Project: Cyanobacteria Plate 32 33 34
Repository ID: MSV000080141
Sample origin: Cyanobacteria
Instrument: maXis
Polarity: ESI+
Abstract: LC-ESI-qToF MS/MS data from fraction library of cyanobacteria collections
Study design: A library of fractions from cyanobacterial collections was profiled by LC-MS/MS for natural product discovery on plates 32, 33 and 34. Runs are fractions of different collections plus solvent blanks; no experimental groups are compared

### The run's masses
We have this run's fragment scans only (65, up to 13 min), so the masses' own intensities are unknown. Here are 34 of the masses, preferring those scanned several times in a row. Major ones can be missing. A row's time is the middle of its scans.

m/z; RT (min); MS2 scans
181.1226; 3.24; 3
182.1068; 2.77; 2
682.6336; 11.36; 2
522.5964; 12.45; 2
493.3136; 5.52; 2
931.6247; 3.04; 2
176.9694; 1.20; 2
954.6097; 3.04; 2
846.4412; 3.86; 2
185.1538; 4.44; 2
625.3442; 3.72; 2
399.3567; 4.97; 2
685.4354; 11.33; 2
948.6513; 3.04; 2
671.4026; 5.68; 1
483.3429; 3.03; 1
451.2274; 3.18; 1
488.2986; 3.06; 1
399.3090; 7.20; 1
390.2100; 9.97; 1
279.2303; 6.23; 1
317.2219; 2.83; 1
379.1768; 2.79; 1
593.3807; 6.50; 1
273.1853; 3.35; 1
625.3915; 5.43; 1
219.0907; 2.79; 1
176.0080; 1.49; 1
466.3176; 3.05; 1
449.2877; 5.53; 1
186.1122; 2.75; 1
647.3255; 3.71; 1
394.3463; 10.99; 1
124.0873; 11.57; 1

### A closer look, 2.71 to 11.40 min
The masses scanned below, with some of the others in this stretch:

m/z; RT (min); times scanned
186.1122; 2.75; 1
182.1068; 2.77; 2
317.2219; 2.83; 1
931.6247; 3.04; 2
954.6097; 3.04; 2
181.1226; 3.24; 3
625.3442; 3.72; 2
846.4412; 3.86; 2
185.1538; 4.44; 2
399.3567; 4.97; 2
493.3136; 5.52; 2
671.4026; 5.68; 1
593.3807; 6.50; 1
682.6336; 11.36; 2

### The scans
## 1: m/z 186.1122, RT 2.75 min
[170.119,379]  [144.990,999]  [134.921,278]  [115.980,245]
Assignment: Ion formula probably C9H16NO3+.

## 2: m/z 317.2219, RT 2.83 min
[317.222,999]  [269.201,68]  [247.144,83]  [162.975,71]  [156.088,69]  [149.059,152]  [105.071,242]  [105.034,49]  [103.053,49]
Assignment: Ion C19H29N2O2+, likely [M+H]+ of C19H28N2O2; structure open. A better scan would help confirm this. Confidence 0.76.
Fragment ions:
  103.053 C8H7+
  105.034 C7H5O+
  105.071 C8H9+
  149.059 C9H9O2+
  247.144 C14H19N2O2+
  269.201 C18H25N2+
  317.222 C19H29N2O2+ precursor

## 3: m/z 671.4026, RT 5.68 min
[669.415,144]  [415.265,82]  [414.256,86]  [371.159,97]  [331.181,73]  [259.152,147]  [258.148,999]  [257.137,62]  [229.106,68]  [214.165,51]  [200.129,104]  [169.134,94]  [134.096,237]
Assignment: Ion formula probably C36H55N4O8+. This ion alone may not settle the call. Confidence 0.65.
Fragment ions:
  134.096 C9H12N+
  169.134 C9H17N2O+
  200.129 C10H18NO3+
  229.106 C11H17O5+
  258.148 C16H20NO2+
  371.159 C20H23N2O5+
  415.265 C29H35O2+

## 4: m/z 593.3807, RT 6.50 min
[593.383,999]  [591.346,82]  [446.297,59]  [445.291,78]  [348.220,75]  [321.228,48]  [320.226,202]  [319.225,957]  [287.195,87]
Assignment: Ion C35H54NaO6+, likely [M+Na]+ of C35H54O6; structure open. This ion alone may not settle the call. Confidence 0.86.
Fragment ions:
  445.291 C25H42NaO5+
  593.383 C35H54NaO6+ precursor

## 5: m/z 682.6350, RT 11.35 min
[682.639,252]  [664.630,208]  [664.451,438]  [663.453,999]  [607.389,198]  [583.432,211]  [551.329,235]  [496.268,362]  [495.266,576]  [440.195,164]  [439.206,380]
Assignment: Ion formula probably C42H84NO5+. This spectrum alone may not be enough to confirm it. Some main peaks are unassigned, so the spectrum may be mixed.

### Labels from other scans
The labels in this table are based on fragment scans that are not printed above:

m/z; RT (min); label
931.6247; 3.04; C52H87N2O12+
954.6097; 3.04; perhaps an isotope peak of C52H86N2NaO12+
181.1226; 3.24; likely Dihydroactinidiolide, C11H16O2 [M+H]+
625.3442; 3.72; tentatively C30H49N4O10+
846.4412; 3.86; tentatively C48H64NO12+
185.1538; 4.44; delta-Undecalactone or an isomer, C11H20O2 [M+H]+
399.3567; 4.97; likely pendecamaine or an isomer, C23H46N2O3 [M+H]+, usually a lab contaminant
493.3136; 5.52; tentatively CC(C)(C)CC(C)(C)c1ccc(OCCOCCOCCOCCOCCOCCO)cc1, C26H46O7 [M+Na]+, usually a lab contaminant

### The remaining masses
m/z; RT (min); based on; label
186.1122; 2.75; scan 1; tentatively C9H16NO3+
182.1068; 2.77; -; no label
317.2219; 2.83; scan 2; probably C19H28N2O2 [M+H]+
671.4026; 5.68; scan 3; tentatively C36H55N4O8+
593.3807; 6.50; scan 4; probably C35H54O6 [M+Na]+
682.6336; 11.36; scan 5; tentatively C42H84NO5+ (the spectrum may be mixed)